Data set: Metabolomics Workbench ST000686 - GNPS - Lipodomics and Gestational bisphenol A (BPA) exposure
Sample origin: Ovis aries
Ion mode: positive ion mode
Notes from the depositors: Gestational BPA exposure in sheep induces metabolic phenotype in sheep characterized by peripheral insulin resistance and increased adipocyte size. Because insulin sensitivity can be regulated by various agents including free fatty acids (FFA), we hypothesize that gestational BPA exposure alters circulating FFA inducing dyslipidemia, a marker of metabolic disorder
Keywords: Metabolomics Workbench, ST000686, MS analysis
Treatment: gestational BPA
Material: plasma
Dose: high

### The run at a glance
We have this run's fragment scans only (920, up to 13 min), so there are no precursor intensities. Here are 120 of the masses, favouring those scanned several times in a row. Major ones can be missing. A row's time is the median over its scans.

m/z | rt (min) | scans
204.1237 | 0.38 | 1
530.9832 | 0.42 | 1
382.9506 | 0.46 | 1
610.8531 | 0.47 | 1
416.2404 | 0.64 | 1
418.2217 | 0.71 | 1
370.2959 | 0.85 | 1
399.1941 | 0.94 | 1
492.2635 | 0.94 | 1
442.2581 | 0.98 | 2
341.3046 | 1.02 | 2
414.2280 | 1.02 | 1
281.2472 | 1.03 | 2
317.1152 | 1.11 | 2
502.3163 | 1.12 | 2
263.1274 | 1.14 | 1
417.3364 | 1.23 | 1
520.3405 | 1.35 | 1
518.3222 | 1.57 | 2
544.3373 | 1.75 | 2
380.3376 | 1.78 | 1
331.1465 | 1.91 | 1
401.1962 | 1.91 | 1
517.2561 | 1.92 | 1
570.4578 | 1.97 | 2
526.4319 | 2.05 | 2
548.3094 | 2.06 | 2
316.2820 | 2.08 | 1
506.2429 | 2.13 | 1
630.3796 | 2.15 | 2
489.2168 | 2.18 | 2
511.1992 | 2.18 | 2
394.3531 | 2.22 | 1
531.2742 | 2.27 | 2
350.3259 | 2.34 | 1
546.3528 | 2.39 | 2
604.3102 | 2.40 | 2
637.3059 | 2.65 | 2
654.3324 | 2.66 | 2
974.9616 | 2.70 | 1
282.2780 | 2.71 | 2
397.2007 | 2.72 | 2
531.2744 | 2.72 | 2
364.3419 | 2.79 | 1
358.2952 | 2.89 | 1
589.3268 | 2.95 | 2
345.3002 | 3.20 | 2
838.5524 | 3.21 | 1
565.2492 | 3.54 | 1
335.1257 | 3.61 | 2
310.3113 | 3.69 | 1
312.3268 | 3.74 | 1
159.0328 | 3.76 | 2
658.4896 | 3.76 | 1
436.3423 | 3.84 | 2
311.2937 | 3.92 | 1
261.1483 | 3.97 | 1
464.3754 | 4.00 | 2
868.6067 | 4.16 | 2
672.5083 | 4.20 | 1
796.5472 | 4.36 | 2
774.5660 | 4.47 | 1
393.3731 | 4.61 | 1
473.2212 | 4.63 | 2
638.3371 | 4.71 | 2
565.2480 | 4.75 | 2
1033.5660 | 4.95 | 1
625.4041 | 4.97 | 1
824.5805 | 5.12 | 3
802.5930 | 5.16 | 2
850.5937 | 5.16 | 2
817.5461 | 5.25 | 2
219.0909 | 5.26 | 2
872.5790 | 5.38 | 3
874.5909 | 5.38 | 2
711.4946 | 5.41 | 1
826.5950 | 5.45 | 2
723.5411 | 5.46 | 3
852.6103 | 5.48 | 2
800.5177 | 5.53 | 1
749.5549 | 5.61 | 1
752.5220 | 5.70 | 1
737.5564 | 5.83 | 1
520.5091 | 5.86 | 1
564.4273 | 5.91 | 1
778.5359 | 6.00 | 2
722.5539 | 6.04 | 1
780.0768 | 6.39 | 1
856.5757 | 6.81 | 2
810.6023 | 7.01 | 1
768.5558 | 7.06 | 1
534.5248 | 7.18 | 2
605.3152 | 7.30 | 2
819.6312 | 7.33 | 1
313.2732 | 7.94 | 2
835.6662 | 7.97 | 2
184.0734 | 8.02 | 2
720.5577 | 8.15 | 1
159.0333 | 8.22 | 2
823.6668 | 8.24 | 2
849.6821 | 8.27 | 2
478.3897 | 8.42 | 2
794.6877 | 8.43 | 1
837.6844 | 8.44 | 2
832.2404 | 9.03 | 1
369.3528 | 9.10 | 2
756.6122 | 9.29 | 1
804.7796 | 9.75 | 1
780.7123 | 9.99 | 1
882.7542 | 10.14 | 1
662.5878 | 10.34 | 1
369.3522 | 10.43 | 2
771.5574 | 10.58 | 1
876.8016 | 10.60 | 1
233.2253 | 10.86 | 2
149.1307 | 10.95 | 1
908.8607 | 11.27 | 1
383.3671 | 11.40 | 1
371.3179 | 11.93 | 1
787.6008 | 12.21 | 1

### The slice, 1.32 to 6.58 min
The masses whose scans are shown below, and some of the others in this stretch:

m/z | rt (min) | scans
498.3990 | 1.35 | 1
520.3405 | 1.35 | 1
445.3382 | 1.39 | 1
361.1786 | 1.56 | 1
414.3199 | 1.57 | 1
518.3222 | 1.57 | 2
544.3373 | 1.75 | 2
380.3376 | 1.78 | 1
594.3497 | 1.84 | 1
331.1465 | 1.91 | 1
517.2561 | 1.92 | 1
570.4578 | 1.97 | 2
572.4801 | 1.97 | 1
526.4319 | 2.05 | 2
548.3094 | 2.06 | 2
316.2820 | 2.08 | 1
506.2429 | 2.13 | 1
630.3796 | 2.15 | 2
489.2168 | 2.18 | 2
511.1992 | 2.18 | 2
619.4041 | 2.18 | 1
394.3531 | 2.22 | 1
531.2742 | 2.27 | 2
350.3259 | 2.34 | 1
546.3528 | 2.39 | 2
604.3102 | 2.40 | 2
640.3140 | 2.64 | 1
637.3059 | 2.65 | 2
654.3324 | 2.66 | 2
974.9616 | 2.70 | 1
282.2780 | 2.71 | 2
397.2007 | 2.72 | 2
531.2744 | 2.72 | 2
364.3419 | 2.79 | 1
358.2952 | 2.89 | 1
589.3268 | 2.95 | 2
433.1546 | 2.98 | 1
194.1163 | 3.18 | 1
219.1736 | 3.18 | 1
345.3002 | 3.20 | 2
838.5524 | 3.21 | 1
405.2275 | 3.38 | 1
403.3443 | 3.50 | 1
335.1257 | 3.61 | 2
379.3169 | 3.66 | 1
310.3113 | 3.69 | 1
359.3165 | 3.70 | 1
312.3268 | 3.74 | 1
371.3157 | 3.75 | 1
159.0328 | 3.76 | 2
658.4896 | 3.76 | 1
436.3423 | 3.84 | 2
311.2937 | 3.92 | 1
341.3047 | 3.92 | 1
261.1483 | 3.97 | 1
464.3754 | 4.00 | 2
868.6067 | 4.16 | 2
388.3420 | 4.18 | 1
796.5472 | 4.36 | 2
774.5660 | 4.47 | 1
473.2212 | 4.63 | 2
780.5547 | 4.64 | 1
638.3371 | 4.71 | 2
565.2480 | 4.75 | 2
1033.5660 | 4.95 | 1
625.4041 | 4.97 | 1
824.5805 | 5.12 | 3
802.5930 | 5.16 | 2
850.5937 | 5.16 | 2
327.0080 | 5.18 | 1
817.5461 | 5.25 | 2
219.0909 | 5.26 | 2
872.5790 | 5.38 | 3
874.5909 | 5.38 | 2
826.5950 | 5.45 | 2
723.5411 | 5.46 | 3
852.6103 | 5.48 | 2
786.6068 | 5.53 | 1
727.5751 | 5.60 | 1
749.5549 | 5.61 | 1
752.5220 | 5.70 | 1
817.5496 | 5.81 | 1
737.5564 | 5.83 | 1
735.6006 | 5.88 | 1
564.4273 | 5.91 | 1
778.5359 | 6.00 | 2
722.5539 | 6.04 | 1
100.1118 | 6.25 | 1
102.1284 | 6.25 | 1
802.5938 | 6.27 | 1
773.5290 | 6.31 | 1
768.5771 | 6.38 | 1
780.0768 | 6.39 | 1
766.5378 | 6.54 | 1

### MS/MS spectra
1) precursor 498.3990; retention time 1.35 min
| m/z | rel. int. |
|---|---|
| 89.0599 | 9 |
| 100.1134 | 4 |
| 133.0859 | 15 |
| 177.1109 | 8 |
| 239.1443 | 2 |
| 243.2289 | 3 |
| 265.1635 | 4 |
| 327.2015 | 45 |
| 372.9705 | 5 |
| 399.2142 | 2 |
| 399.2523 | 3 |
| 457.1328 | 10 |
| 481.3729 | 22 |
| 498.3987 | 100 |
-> Likely formula C25H52O8 ([M+NH4]+, ion C25H56NO8+). (p = 0.95). Likely class: Organooxygen compounds.
Assigned peaks: 89.0599 C4H9O2+ | 133.0859 C6H13O3+ | 177.1109 C8H17O4+ | 265.1635 C12H25O6+ | 327.2015 C14H31O8+ | 481.3729 C25H53O8+ loss of NH3 | 498.3987 precursor

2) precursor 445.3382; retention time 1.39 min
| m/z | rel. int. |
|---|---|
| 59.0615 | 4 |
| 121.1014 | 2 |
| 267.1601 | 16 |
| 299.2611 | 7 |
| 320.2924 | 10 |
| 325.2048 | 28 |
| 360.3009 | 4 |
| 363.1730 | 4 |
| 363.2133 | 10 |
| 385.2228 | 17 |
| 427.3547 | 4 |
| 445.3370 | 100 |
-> Fragments with one fitting formula: 121.1014 C9H13+, 59.0615 C2H7N2+.

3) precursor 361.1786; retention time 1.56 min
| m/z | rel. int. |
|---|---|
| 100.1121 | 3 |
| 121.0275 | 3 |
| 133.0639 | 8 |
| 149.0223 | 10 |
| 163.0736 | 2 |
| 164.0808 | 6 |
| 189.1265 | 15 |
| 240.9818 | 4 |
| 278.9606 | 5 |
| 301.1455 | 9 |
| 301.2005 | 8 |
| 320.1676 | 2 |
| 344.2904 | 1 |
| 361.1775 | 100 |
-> The ion is C22H26NaO3+. This ion alone may not settle the call. (p = 0.92).
Assigned peaks: 121.0275 C7H5O2+ | 133.0639 C9H9O+ | 149.0223 C8H5O3+ | 163.0736 C8H12NaO2+ | 189.1265 C13H17O+ | 361.1775 precursor

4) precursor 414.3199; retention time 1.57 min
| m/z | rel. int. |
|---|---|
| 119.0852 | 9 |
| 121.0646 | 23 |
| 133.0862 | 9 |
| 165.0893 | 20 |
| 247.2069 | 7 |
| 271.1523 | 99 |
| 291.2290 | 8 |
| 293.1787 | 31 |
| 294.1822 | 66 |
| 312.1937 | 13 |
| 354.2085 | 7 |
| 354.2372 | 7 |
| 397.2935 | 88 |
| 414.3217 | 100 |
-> Likely formula C23H40O5 ([M+NH4]+, ion C23H44NO5+). (p = 0.98).
Candidates for C23H40O5 [M+NH4]+, with the chance of each: CCCCCCC(C)(C)c1ccc(OCCOCCOCCOCCO)cc1, p=0.08 | nonoxynol 4, CCCCCCCCCc1ccc(OCCOCCOCCOCCO)cc1, p=0.06 | none of these, p=0.86
Assigned peaks: 119.0852 C9H11+ | 121.0646 C8H9O+ | 271.1523 C14H23O5+ | 312.1937 C17H28O5+• | 397.2935 C23H41O5+ loss of NH3 | 414.3217 precursor

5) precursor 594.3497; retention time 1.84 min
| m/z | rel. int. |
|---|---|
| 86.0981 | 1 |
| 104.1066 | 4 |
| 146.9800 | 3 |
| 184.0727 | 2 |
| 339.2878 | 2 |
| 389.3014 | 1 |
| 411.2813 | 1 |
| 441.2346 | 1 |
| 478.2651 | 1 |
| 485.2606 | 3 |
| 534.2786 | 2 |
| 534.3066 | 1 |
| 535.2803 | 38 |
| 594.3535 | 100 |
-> Probably LPC 22:4, C30H54NO7P, as [M+Na]+. (p = 0.88).
Assigned peaks: 104.1066 C5H14NO+ | 485.2606 C23H43NaO7P+ | 535.2803 C27H45NaO7P+ loss of C3H9N | 594.3535 precursor

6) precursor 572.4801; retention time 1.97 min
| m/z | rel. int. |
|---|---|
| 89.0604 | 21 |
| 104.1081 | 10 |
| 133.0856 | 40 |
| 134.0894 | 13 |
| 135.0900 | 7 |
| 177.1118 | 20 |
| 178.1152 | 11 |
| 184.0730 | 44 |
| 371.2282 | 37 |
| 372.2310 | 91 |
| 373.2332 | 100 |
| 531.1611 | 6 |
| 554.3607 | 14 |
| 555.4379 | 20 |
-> Fragments with one fitting formula: 104.1081 C5H14NO+, 89.0604 C4H9O2+. Commonly read as 89.0604 (polyethylene glycol unit), though other structures fit.

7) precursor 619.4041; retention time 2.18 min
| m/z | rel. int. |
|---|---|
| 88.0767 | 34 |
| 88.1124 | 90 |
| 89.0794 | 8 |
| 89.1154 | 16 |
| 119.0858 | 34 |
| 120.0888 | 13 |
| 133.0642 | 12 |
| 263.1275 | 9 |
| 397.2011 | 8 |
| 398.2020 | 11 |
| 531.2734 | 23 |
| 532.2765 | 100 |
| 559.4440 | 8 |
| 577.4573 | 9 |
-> Fragments with one fitting formula: 119.0858 C9H11+, 88.1124 C5H14N+, 88.0767 C4H10NO+.

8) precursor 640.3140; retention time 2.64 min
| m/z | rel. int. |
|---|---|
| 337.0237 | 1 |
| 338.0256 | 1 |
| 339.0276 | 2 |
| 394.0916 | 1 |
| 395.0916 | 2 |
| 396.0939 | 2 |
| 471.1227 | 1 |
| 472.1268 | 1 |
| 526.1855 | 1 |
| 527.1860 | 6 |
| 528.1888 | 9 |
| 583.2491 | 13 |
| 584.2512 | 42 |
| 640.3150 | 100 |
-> Formula only (level 4): ion C34H39FN9O3+; adduct uncertain.
Assigned peaks: 527.1860 C26H22FN9O3+• | 528.1888 C26H23FN9O3+ | 583.2491 C30H30FN9O3+• | 584.2512 C30H31FN9O3+ loss of C4H8 | 640.3150 precursor

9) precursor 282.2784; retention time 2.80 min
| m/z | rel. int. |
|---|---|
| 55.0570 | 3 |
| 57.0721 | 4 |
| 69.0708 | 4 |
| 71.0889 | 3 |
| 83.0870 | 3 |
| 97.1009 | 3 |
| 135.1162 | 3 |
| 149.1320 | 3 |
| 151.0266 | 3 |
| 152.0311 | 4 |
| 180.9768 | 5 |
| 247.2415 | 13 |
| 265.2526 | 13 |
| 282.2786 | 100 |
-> Likely formula C18H35NO ([M+H]+, ion C18H36NO+). (p = 0.90).
Assigned peaks: 69.0708 C5H9+ | 97.1009 C7H13+ | 135.1162 C10H15+ | 149.1320 C11H17+ | 247.2415 C18H31+ loss of H2O + NH3 | 265.2526 C18H33O+ loss of NH3 | 282.2786 precursor

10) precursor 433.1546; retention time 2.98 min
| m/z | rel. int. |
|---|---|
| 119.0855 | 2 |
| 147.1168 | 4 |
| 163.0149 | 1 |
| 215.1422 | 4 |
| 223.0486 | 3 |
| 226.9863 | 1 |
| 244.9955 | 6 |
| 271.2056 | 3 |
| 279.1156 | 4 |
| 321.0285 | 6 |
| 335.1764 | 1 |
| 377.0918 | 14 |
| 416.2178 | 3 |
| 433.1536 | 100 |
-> Precursor loses C4H8 to 377.0918. Fragments with one fitting formula: 147.1168 C11H15+, 119.0855 C9H11+.

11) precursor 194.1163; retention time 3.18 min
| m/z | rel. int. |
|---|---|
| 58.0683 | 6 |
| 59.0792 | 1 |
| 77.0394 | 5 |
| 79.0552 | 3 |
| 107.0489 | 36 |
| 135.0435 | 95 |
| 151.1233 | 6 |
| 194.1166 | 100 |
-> [M]+ of C11H16NO2; a weak lead is (4-carboxyphenyl)methyl-trimethylazanium, C[N+](C)(C)Cc1ccc(C(=O)O)cc1 or something close to it. (p = 0.52).
Candidates for C11H16NO2 [M]+, with the chance of each: (4-carboxyphenyl)methyl-trimethylazanium, C[N+](C)(C)Cc1ccc(C(=O)O)cc1, p=0.34 | (3-carboxyphenyl)methyl-trimethylazanium, C[N+](C)(C)Cc1cccc(C(=O)O)c1, p=0.06 | none of these, p=0.60
Assigned peaks: 77.0394 C6H5+ | 107.0489 C7H7O+ loss of C4H9NO | 135.0435 C8H7O2+ loss of C3H9N | 194.1166 precursor

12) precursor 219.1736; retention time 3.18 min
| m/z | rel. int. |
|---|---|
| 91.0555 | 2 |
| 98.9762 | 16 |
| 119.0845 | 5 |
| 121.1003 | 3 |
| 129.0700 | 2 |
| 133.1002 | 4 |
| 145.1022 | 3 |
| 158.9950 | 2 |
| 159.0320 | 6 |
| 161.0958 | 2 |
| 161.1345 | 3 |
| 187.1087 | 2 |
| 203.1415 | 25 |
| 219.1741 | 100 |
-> Fragments with one fitting formula: 145.1022 C11H13+.

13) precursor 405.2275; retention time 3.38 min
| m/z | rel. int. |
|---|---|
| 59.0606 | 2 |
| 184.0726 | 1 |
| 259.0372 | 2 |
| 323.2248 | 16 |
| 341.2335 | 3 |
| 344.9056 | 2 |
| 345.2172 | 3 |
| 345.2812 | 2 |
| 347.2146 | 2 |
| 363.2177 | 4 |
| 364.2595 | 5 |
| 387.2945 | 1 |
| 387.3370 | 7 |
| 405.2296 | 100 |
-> Precursor loses C2H2O to 363.2177. Fragments with one fitting formula: 59.0606 C2H7N2+.

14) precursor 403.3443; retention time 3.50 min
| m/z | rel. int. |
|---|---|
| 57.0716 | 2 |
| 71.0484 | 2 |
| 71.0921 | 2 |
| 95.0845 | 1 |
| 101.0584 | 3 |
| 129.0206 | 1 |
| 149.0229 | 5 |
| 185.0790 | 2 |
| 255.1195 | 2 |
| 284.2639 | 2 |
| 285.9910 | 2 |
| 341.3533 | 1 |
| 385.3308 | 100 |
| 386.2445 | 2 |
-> Candidate ion formulas, none certain: C23H47O5+, score 0.70; C24H43N4O+, score 0.16. If right, neutral C23H46O5, [M+H]+.

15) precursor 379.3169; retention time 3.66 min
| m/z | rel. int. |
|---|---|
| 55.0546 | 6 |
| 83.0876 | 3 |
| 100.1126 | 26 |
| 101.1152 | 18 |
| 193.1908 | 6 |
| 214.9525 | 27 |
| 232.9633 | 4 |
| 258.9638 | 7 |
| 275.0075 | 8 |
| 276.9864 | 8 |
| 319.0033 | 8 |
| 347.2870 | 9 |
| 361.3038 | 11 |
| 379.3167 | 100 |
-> Fragments with one fitting formula: 100.1126 C6H14N+, 55.0546 C4H7+.

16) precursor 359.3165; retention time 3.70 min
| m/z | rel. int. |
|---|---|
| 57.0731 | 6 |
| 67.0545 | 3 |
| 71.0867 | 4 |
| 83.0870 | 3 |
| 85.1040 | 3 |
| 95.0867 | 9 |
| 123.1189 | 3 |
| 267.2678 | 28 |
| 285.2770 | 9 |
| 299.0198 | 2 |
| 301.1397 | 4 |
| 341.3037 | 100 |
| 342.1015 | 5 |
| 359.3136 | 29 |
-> The ion is C21H43O4+. (p = 1.00).
Assigned peaks: 95.0867 C7H11+ | 267.2678 C18H35O+ loss of C3H8O3 | 285.2770 C18H37O2+ loss of C3H6O2 | 341.3037 C21H41O3+ loss of H2O | 359.3136 precursor

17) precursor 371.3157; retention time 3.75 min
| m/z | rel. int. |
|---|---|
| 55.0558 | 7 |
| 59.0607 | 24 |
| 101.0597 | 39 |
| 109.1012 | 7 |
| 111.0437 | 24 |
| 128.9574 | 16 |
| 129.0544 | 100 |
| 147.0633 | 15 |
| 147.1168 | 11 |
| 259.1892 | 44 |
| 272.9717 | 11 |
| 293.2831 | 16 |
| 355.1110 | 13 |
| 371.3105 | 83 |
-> Formula C22H42O4, ion [M+H]+. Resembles Di(2-ethylhexyl) adipate (CCCCC(CC)COC(=O)CCCCC(=O)OCC(CC)CCCC) but not peak for peak; possibly an isomer.
Assigned peaks: 101.0597 C5H9O2+ | 111.0437 C6H7O2+ | 129.0544 C6H9O3+ | 259.1892 C14H27O4+

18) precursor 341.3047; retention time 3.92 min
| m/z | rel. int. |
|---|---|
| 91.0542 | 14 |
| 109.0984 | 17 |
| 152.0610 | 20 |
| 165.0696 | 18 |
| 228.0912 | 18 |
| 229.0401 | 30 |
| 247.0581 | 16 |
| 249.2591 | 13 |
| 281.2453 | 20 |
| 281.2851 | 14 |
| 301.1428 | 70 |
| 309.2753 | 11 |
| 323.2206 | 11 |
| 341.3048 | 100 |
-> Ion formula probably C21H41O3+.

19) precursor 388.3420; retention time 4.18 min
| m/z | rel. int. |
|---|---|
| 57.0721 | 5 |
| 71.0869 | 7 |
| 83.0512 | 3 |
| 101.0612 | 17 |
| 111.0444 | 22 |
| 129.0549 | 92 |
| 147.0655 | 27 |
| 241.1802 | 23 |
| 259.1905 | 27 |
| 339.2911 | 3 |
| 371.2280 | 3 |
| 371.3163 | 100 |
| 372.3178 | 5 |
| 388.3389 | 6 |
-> The ion is C22H46NO4+. (p = 1.00). Likely class: Fatty Acyls.
Assigned peaks: 111.0444 C6H7O2+ | 129.0549 C6H9O3+ | 147.0655 C6H11O4+ | 259.1905 C14H27O4+ | 371.3163 C22H43O4+ loss of NH3 | 388.3389 precursor

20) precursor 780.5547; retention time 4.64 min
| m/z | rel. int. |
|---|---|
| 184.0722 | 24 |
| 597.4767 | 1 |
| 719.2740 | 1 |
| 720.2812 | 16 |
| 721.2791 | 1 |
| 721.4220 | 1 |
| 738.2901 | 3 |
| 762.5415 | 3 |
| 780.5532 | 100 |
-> phosphatidylcholine; PC 36:5; C44H78NO8P; [M+H]+.
Assigned peaks: 184.0722 C5H15NO4P+ | 762.5415 C44H77NO7P+ loss of H2O | 780.5532 precursor

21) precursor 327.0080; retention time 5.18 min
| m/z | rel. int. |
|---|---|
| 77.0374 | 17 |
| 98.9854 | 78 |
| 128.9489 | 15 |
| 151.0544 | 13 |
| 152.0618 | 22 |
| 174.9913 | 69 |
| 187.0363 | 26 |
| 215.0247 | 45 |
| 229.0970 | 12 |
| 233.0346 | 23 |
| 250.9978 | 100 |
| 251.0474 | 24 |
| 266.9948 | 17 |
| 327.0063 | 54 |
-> Likely formula C9H18Cl3O4P ([M+H]+, ion C9H19Cl3O4P+).

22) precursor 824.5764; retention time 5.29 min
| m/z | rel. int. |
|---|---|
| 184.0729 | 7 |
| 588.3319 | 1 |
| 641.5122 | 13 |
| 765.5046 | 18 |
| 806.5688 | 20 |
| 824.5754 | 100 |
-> Tentatively the lipid PC 38:5;O (C46H82NO9P, [M+H]+). (p = 0.59).
Assigned peaks: 184.0729 C5H15NO4P+ | 765.5046 C43H74O9P+ loss of C3H9N | 806.5688 C46H81NO8P+ loss of H2O | 824.5754 precursor

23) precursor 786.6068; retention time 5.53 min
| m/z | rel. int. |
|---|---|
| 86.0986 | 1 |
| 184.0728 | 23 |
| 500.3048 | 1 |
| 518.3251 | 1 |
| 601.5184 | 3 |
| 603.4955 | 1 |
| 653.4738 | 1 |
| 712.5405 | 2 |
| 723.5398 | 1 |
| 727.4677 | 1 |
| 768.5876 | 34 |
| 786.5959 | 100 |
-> The ion is C44H85NO8P+. (p = 0.90).
Assigned peaks: 184.0728 C5H15NO4P+ | 601.5184 C39H69O4+ | 768.5876 C44H83NO7P+ loss of H2O | 786.5959 precursor

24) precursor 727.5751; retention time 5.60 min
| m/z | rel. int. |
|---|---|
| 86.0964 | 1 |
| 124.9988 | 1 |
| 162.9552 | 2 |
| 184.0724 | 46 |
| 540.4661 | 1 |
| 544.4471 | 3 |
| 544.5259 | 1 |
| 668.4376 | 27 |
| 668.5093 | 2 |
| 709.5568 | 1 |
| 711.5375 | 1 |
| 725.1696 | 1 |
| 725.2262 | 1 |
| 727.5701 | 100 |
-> sphingomyelin; SM 36:3;O2; C41H79N2O6P; [M+H]+. Sum composition; the individual chains are not resolved.
Assigned peaks: 184.0724 C5H15NO4P+ | 544.4471 C31H63NO4P+ | 727.5701 precursor

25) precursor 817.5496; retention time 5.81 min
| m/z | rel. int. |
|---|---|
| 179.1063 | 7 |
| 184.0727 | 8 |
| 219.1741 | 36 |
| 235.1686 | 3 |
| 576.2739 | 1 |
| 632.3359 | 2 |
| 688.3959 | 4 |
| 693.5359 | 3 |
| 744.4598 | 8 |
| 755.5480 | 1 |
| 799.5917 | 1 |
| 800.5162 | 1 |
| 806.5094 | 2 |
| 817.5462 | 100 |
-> The ion is C48H73N4O7+. (p = 0.94).
Candidates for C48H69N3O7 [M+NH4]+, with the chance of each: CC(C)(C)c1cc(Cn2c(=O)n(Cc3cc(C(C)(C)C)c(O)c(C(C)(C)C)c3)c(=O)n(Cc3cc(C(C)(C)C)c(O)c(C(C)(C)CO)c3)c2=O)cc(C(C)(C)C)c1O (in silico), p=0.08 | CC(C)(C)c1cc(Cn2c(=O)n(Cc3cc(C(C)(C)C)c(O)c(C(C)(C)C)c3)c(=O)n(Cc3cc(C(C)(C)C)c(O)c(C(C)(C)C)c3O)c2=O)cc(C(C)(C)C)c1O (in silico), p=0.06 | none of these, p=0.86
Assigned peaks: 179.1063 C11H15O2+ | 219.1741 C15H23O+ | 235.1686 C15H23O2+ | 632.3359 C36H46N3O7+ | 688.3959 C40H54N3O7+ | 744.4598 C44H62N3O7+ loss of C4H11N | 817.5462 precursor

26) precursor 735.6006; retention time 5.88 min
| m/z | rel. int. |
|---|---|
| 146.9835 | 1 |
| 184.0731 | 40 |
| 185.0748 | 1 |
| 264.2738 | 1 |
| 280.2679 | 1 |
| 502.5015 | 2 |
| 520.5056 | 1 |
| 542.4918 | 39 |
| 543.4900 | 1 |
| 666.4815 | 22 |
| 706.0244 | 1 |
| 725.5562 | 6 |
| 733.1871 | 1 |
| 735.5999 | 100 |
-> Tentatively the lipid PC O-32:1 (C40H80NO7P, [M+NH4]+).

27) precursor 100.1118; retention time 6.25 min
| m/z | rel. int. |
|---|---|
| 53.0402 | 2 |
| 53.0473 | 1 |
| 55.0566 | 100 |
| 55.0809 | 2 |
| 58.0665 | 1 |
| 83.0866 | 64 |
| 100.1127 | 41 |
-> Ion formula probably C6H14N+. Possibly formed in the source.

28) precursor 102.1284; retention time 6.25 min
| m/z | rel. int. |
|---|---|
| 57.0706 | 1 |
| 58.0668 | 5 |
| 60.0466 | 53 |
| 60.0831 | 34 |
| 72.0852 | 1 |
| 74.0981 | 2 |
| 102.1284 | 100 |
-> Ion formula probably C6H16N+.

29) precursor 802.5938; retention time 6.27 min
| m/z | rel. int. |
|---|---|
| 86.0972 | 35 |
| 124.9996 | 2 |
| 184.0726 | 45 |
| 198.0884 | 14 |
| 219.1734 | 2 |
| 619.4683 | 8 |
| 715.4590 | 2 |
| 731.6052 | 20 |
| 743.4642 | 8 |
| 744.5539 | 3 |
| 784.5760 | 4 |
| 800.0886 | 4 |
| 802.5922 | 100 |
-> Ion formula probably C44H85NO9P+. (p = 0.52).
Assigned peaks: 86.0972 C5H12N+ | 124.9996 C2H6O4P+ | 184.0726 C5H15NO4P+ | 198.0884 C6H17NO4P+ | 219.1734 C15H23O+ | 619.4683 C34H68O7P+ | 744.5539 C41H79NO8P+ loss of C3H6O | 802.5922 precursor

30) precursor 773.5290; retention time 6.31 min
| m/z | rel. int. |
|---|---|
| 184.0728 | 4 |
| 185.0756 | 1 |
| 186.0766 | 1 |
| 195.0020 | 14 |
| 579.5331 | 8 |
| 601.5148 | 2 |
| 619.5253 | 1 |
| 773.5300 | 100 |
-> Likely formula C40H79O10P ([M+Na]+, ion C40H79NaO10P+). (p = 0.96). Likely class: Glycerophospholipids.
Assigned peaks: 195.0020 C3H9NaO6P+ | 773.5300 precursor

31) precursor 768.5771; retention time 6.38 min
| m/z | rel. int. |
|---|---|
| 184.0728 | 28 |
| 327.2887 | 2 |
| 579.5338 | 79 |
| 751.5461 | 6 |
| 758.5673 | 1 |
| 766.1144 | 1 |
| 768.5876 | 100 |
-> Elutes with scan 30, and together they fit one molecule, C40H79O10P, as [M+Na]+ there and [M+NH4]+ here. So this ion is probably C40H83NO10P+.
Assigned peaks: 184.0728 C5H15NO4P+ | 579.5338 C37H71O4+ | 751.5461 C40H80O10P+ loss of NH3

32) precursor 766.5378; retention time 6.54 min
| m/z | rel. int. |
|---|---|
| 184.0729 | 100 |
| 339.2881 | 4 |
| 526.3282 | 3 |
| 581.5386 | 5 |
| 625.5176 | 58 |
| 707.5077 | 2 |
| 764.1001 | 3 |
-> The ion is C43H77NO8P+. (p = 1.00).
Assigned peaks: 184.0729 C5H15NO4P+ | 339.2881 C21H39O3+

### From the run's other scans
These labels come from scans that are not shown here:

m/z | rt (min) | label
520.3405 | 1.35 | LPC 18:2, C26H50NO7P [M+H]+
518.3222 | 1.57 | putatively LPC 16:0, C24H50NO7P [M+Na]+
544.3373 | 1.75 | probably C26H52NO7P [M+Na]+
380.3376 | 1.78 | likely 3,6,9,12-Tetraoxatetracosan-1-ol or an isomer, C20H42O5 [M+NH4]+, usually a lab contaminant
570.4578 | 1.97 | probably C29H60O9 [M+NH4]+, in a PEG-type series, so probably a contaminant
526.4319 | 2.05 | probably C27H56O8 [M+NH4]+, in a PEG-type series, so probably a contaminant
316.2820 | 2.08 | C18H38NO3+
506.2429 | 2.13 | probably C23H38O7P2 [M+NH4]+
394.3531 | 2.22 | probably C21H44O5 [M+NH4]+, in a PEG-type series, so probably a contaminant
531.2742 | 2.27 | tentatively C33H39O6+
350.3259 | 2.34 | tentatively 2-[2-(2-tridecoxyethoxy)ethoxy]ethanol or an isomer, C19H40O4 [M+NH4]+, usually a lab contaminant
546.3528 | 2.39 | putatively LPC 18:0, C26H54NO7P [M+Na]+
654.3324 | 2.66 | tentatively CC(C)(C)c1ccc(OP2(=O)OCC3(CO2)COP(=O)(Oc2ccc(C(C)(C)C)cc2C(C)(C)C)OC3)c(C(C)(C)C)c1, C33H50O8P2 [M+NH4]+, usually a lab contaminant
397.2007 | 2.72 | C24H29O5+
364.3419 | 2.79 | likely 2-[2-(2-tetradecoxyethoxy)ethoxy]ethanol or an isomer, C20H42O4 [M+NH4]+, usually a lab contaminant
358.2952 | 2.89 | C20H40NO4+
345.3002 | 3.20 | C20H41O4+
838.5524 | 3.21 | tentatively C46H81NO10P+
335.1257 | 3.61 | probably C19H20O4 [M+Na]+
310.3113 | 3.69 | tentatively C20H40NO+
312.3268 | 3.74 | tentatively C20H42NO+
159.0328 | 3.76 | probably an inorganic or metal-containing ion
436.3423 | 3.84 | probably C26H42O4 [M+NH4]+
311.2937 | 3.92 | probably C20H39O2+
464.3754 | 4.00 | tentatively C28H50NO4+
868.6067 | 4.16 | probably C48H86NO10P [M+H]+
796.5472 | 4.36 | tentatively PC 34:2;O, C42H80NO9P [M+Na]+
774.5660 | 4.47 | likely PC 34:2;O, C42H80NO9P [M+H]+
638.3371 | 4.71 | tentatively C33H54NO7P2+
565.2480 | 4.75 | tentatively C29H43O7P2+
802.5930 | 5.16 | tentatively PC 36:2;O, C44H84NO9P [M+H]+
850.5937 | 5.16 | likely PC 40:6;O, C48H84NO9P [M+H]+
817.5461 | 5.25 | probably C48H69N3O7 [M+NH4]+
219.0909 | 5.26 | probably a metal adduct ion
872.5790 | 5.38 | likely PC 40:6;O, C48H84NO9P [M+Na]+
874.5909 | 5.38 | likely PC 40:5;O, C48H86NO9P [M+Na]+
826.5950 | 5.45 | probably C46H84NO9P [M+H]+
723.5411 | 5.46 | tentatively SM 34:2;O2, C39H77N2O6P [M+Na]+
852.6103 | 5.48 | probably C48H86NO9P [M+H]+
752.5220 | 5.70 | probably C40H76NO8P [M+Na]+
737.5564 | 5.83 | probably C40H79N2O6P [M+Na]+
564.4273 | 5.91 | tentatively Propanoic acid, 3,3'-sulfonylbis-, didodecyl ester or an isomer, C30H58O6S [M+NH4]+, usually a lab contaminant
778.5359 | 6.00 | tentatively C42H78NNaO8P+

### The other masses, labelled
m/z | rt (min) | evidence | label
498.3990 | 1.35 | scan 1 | probably C25H52O8 [M+NH4]+
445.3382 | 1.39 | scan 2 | unknown
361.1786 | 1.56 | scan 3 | probably C22H26NaO3+
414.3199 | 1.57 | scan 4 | probably C23H40O5 [M+NH4]+
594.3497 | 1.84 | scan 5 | likely LPC 22:4, C30H54NO7P [M+Na]+
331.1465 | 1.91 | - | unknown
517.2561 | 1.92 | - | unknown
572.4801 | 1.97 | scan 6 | unknown
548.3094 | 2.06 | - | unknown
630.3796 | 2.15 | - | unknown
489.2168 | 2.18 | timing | probably [M+H]+ of the molecule that gives 506.2429 (C23H38O7P2)
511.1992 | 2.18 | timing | probably [M+Na]+ of the molecule that gives 506.2429 (C23H38O7P2)
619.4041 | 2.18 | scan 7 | unknown
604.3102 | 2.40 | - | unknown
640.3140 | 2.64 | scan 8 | C34H39FN9O3+
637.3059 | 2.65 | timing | probably [M+H]+ of the molecule that gives 654.3324 (C33H50O8P2), usually a lab contaminant
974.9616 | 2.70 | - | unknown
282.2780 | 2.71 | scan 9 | probably C18H35NO [M+H]+
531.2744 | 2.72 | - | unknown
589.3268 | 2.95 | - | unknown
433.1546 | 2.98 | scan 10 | unknown
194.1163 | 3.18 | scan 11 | tentatively (4-carboxyphenyl)methyl-trimethylazanium or an isomer, C11H16NO2 [M]+, usually a lab contaminant
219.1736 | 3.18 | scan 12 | unknown
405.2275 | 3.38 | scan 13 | unknown
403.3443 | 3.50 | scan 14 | unknown
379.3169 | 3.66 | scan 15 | unknown
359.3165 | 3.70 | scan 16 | C21H43O4+
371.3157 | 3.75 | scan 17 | tentatively Di(2-ethylhexyl) adipate or an isomer, C22H42O4 [M+H]+, usually a lab contaminant
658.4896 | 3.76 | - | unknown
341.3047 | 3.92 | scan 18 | tentatively C21H41O3+
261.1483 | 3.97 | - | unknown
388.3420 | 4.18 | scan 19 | C22H46NO4+
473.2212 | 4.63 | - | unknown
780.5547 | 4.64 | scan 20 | PC 36:5, C44H78NO8P [M+H]+
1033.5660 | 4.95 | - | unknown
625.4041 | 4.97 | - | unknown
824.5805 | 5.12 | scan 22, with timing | tentatively PC 38:5;O, C46H82NO9P [M+H]+, though it may just be [M+Na]+ of the molecule that gives 802.5930 (tentatively PC 36:2;O)
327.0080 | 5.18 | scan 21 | probably C9H18Cl3O4P [M+H]+
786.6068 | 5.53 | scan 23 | C44H85NO8P+
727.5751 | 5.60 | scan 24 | SM 36:3;O2, C41H79N2O6P [M+H]+
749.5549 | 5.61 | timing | probably [M+Na]+ of the molecule that gives 727.5751 (SM 36:3;O2)
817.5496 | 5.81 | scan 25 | C48H73N4O7+
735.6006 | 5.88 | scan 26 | tentatively PC O-32:1, C40H80NO7P [M+NH4]+
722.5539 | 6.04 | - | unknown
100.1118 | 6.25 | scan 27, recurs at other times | tentatively C6H14N+ (perhaps background, or a peak's tail)
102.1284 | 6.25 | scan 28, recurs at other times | tentatively C6H16N+ (perhaps background, or a peak's tail)
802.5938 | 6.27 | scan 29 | tentatively C44H85NO9P+
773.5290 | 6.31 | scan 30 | probably C40H79O10P [M+Na]+
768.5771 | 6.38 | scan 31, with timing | probably [M+NH4]+ of the molecule that gives 773.5290 (C40H79O10P)
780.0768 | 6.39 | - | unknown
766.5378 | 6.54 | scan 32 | C43H77NO8P+

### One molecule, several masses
- At 2.13 min, 3 masses probably come from one molecule, C23H38O7P2: 506.2429 [M+NH4]+, 489.2168 [M+H]+ and 511.1992 [M+Na]+.
- At 2.66 min, 2 masses probably come from one molecule, tentatively CC(C)(C)c1ccc(OP2(=O)OCC3(CO2)COP(=O)(Oc2ccc(C(C)(C)C)cc2C(C)(C)C)OC3)c(C(C)(C)C)c1 (C33H50O8P2), usually a lab contaminant: 654.3324 [M+NH4]+ and 637.3059 [M+H]+.
- At 5.60 min, 2 masses probably come from one molecule, SM 36:3;O2 (C41H79N2O6P): 727.5751 [M+H]+ and 749.5549 [M+Na]+.
- At 6.31 min, 2 masses probably come from one molecule, C40H79O10P: 773.5290 [M+Na]+ and 768.5771 [M+NH4]+.